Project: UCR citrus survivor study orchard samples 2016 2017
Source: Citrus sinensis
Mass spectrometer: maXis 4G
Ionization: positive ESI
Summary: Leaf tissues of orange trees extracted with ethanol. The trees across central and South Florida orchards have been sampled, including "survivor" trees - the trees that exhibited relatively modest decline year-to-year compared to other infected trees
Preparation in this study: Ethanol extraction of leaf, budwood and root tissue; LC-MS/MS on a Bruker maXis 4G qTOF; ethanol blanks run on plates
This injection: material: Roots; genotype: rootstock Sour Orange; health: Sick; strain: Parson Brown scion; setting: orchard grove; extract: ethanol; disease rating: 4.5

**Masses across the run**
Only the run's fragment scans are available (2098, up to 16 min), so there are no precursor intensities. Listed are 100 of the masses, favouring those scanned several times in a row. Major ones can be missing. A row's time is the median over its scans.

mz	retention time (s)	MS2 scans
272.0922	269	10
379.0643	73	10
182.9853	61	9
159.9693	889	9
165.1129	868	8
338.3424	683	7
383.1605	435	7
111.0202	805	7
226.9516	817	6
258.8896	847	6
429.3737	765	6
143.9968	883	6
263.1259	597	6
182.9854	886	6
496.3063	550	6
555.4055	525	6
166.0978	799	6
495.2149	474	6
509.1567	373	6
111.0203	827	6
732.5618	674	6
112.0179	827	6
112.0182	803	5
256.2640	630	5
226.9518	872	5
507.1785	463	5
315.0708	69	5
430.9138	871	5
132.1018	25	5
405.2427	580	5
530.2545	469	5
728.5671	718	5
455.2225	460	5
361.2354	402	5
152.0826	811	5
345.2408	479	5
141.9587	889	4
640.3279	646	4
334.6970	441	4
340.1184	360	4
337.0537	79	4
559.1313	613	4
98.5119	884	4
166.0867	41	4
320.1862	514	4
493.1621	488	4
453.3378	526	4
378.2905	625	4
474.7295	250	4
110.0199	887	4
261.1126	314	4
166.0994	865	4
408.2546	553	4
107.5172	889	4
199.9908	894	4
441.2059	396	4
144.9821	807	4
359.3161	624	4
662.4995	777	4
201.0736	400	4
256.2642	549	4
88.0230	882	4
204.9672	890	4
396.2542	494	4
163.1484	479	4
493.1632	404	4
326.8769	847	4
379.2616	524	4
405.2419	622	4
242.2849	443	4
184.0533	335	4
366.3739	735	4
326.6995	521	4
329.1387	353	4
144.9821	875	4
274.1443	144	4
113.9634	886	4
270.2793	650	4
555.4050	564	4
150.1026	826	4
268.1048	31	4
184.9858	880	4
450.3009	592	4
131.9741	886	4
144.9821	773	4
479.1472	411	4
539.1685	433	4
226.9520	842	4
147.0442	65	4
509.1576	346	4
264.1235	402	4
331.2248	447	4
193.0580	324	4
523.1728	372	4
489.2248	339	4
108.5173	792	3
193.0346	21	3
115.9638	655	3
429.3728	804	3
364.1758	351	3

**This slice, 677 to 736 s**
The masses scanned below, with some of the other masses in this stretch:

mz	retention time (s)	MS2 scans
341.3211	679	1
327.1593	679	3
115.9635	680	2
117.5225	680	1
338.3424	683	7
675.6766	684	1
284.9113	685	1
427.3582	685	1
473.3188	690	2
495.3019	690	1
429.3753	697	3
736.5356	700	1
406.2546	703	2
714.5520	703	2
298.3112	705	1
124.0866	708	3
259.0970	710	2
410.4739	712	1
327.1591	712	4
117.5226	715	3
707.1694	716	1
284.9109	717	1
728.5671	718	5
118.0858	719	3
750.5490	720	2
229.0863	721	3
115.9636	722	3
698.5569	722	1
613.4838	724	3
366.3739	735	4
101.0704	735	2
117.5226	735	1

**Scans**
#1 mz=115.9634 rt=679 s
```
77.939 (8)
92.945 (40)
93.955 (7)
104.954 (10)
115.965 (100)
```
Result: Reads as inorganic or metal-containing ion.

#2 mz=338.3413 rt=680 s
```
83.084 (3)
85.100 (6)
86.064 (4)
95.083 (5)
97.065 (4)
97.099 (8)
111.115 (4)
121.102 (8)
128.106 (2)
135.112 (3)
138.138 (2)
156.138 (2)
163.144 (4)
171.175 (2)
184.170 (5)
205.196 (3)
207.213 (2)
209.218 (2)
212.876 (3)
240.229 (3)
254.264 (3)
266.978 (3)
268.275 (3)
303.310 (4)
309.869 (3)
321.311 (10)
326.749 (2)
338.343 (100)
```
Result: Tentative composition C22H44NO+.

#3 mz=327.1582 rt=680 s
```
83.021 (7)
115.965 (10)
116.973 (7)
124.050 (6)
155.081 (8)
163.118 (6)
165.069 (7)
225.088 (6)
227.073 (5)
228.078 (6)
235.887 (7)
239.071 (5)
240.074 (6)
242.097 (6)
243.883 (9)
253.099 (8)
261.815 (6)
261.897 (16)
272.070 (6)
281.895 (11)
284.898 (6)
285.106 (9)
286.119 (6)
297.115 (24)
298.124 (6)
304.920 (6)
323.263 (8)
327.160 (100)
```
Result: Tentative composition C20H23O4+.

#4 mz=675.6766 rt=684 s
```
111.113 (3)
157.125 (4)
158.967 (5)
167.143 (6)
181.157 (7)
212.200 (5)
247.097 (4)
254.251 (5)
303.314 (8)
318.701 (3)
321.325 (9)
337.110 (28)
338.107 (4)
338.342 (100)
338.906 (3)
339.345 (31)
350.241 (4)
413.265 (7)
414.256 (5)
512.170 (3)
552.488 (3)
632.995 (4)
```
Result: Tentatively the lipid FA 22:1 amide (C22H43NO, [2M+H]+). Another ion of the same compound would help confirm this.
Peaks:
338.342 C22H44NO+
321.325 C21H41N2+
212.200 C13H26NO+
167.143 C11H19O+

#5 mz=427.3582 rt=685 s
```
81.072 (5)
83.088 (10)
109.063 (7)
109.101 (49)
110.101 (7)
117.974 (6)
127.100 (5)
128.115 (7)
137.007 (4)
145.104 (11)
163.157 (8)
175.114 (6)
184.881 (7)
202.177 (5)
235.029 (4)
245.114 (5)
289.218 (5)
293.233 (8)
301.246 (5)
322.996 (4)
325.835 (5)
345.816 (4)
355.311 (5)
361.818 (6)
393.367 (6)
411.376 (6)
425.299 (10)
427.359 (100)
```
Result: Tentative composition C29H47O2+. A better scan would help confirm this.

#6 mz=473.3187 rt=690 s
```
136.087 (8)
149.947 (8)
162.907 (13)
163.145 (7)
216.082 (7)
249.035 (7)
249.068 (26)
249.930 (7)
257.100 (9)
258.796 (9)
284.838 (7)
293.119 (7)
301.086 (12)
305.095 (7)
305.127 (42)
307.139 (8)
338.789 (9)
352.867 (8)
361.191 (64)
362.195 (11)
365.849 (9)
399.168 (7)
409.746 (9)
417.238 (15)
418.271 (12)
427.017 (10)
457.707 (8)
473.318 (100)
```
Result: Composition C29H46O3P+; not identified further. A better scan would help confirm this.

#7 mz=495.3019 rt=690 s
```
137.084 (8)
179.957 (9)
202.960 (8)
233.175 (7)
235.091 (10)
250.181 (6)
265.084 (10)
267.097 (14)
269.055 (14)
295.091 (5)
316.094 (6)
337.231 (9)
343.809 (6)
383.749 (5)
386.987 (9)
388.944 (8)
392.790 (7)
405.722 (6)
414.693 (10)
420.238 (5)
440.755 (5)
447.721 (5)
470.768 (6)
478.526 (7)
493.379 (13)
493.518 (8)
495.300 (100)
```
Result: Composition C29H45NaO3P+; not identified further. Another ion of the same compound would help confirm this.

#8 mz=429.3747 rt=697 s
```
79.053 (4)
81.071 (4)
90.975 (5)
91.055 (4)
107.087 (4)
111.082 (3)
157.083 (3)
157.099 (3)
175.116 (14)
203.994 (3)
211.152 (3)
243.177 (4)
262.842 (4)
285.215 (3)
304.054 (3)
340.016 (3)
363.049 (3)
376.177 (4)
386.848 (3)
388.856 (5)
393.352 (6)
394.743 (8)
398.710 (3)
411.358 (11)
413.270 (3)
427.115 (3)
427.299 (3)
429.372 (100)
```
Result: Tentative composition C29H49O2+. A better scan would help confirm this.

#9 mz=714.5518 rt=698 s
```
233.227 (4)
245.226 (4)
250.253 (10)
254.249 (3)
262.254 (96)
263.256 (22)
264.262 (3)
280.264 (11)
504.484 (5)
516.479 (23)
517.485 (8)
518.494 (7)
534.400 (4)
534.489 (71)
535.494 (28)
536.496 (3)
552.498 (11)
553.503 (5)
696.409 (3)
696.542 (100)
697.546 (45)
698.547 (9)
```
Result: Tentatively the lipid HexCer 34:2;O3 (C40H75NO9, [M+H]+).
Peaks:
696.542 C40H74NO8+
552.498 C34H66NO4+
534.489 C34H64NO3+
534.400 C28H56NO8+
518.494 C34H64NO2+
516.479 C34H62NO2+
280.264 C18H34NO+
262.254 C18H32N+
250.253 C17H32N+

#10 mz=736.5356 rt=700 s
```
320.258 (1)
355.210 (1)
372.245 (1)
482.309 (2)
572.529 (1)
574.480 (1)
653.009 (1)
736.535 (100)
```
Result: Comes out with scan 9, and the two masses fit one molecule, C40H75NO9, as [M+H]+ there and [M+Na]+ here. So this ion is probably C40H75NNaO9+.
Peaks:
736.535 precursor
574.480 C34H65NNaO4+
572.529 C34H70NO5+

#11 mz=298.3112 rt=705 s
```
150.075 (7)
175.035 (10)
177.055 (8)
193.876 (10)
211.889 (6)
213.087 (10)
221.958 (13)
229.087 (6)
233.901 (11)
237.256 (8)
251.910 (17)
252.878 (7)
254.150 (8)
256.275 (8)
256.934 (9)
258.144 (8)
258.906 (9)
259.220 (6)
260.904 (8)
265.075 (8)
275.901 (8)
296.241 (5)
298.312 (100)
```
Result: Tentative composition C19H40NO+. A better scan would help confirm this.

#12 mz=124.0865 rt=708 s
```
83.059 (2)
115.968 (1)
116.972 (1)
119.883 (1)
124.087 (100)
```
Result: Tentative composition C6H10N3+.

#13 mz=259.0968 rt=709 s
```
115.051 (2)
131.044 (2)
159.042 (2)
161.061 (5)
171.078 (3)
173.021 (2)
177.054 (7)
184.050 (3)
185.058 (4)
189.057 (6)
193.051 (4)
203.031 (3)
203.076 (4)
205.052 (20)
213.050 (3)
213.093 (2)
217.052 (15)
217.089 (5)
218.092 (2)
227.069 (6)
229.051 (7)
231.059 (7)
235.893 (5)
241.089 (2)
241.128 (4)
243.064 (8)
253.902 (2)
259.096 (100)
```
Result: Likely formula C15H14O4 ([M+H]+, ion C15H15O4+).

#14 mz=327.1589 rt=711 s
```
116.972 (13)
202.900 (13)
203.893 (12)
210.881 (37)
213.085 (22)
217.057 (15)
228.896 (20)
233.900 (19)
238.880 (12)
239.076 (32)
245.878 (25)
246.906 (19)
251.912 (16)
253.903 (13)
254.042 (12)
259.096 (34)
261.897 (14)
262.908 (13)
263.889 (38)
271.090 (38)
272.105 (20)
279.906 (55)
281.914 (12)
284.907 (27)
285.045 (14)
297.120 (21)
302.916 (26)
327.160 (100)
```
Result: Tentative composition C20H23O4+. Much of the strong signal is not assigned to this ion.

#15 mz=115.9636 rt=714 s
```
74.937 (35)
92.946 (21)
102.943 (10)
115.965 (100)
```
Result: Reads as inorganic or metal-containing ion. A better scan would help confirm this.

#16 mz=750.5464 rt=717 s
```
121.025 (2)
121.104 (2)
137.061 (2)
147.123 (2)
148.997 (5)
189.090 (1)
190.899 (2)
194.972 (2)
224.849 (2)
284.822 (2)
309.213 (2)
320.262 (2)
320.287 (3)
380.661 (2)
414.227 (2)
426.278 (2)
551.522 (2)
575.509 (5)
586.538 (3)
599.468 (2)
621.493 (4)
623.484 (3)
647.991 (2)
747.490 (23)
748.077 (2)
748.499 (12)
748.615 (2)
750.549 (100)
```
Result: Tentative composition C41H77NNaO9+. Another ion of the same compound would help confirm this.

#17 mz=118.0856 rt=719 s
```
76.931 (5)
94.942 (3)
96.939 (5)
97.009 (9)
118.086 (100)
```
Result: Composition C5H12NO2+; not identified further. A better scan would help confirm this.

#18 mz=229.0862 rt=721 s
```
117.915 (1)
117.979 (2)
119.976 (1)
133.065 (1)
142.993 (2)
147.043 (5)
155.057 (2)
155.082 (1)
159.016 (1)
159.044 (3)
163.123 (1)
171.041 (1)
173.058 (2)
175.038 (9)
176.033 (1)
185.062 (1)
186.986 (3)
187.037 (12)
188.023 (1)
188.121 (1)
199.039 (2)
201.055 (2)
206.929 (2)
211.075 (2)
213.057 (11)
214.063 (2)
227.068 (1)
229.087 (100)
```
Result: Likely formula C14H12O3 ([M+H]+, ion C14H13O3+).
Peaks:
229.087 precursor
211.075 C14H11O2+
201.055 C12H9O3+
199.039 C12H7O3+
187.037 C11H7O3+
175.038 C10H7O3+
159.044 C10H7O2+
147.043 C9H7O2+
133.065 C9H9O+

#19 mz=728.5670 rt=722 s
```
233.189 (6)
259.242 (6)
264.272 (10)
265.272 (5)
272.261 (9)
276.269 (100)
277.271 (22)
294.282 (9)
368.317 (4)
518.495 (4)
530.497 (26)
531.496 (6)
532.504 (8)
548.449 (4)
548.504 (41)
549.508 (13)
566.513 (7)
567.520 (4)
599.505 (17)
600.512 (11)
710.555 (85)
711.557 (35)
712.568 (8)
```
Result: Lipid HexCer 35:2;O3 (C41H77NO9, [M+H]+); chains and positions are not fixed.
Peaks:
710.555 C41H76NO8+
599.505 C39H67O4+
566.513 C35H68NO4+
548.504 C35H66NO3+
530.497 C35H64NO2+
368.317 C22H42NO3+
276.269 C19H34N+
259.242 C19H31+
233.189 C16H25O+

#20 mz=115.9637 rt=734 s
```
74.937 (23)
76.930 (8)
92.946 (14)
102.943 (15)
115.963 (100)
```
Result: Reads as inorganic or metal-containing ion. A better scan would help confirm this.

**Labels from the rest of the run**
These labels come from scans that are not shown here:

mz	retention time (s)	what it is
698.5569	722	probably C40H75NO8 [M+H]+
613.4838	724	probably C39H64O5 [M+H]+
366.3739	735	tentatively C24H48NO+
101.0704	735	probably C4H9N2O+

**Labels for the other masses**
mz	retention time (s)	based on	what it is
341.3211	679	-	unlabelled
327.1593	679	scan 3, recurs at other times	tentatively C20H23O4+ (perhaps background, or a peak's tail)
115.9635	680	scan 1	probably an inorganic or metal-containing ion
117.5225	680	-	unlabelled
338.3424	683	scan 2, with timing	probably [M+H]+ of the molecule that gives 675.6766 (tentatively FA 22:1 amide), usually a lab contaminant
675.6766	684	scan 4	tentatively FA 22:1 amide, C22H43NO [2M+H]+, usually a lab contaminant
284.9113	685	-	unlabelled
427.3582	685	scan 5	tentatively C29H47O2+
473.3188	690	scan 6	probably C29H46O3P+
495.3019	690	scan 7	probably C29H45NaO3P+
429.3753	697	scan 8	tentatively C29H49O2+
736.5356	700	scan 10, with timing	probably [M+Na]+ of the molecule that gives 714.5520 (tentatively HexCer 34:2;O3)
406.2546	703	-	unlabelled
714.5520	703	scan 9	tentatively HexCer 34:2;O3, C40H75NO9 [M+H]+
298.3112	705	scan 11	tentatively C19H40NO+
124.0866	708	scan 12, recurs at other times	tentatively C6H10N3+ (perhaps background, or a peak's tail)
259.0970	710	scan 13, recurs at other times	probably C15H14O4 [M+H]+ (perhaps background, or a peak's tail)
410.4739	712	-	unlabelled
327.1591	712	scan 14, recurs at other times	tentatively C20H23O4+ (the spectrum may be mixed) (perhaps background, or a peak's tail)
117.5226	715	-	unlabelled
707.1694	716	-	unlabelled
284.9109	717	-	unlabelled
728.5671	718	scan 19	HexCer 35:2;O3, C41H77NO9 [M+H]+
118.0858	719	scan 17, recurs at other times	probably C5H12NO2+ (perhaps background, or a peak's tail)
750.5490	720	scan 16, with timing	probably [M+Na]+ of the molecule that gives 728.5671 (HexCer 35:2;O3)
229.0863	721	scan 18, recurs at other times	probably C14H12O3 [M+H]+ (perhaps background, or a peak's tail)
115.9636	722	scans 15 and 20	probably an inorganic or metal-containing ion
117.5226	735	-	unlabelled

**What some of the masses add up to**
- At 684 s, 2 masses probably come from one molecule, tentatively FA 22:1 amide (C22H43NO), usually a lab contaminant: 675.6766 [2M+H]+ and 338.3424 [M+H]+.
- At 703 s, 2 masses probably come from one molecule, tentatively HexCer 34:2;O3 (C40H75NO9): 714.5520 [M+H]+ and 736.5356 [M+Na]+.
- At 718 s, 2 masses probably come from one molecule, HexCer 35:2;O3 (C41H77NO9): 728.5671 [M+H]+ and 750.5490 [M+Na]+.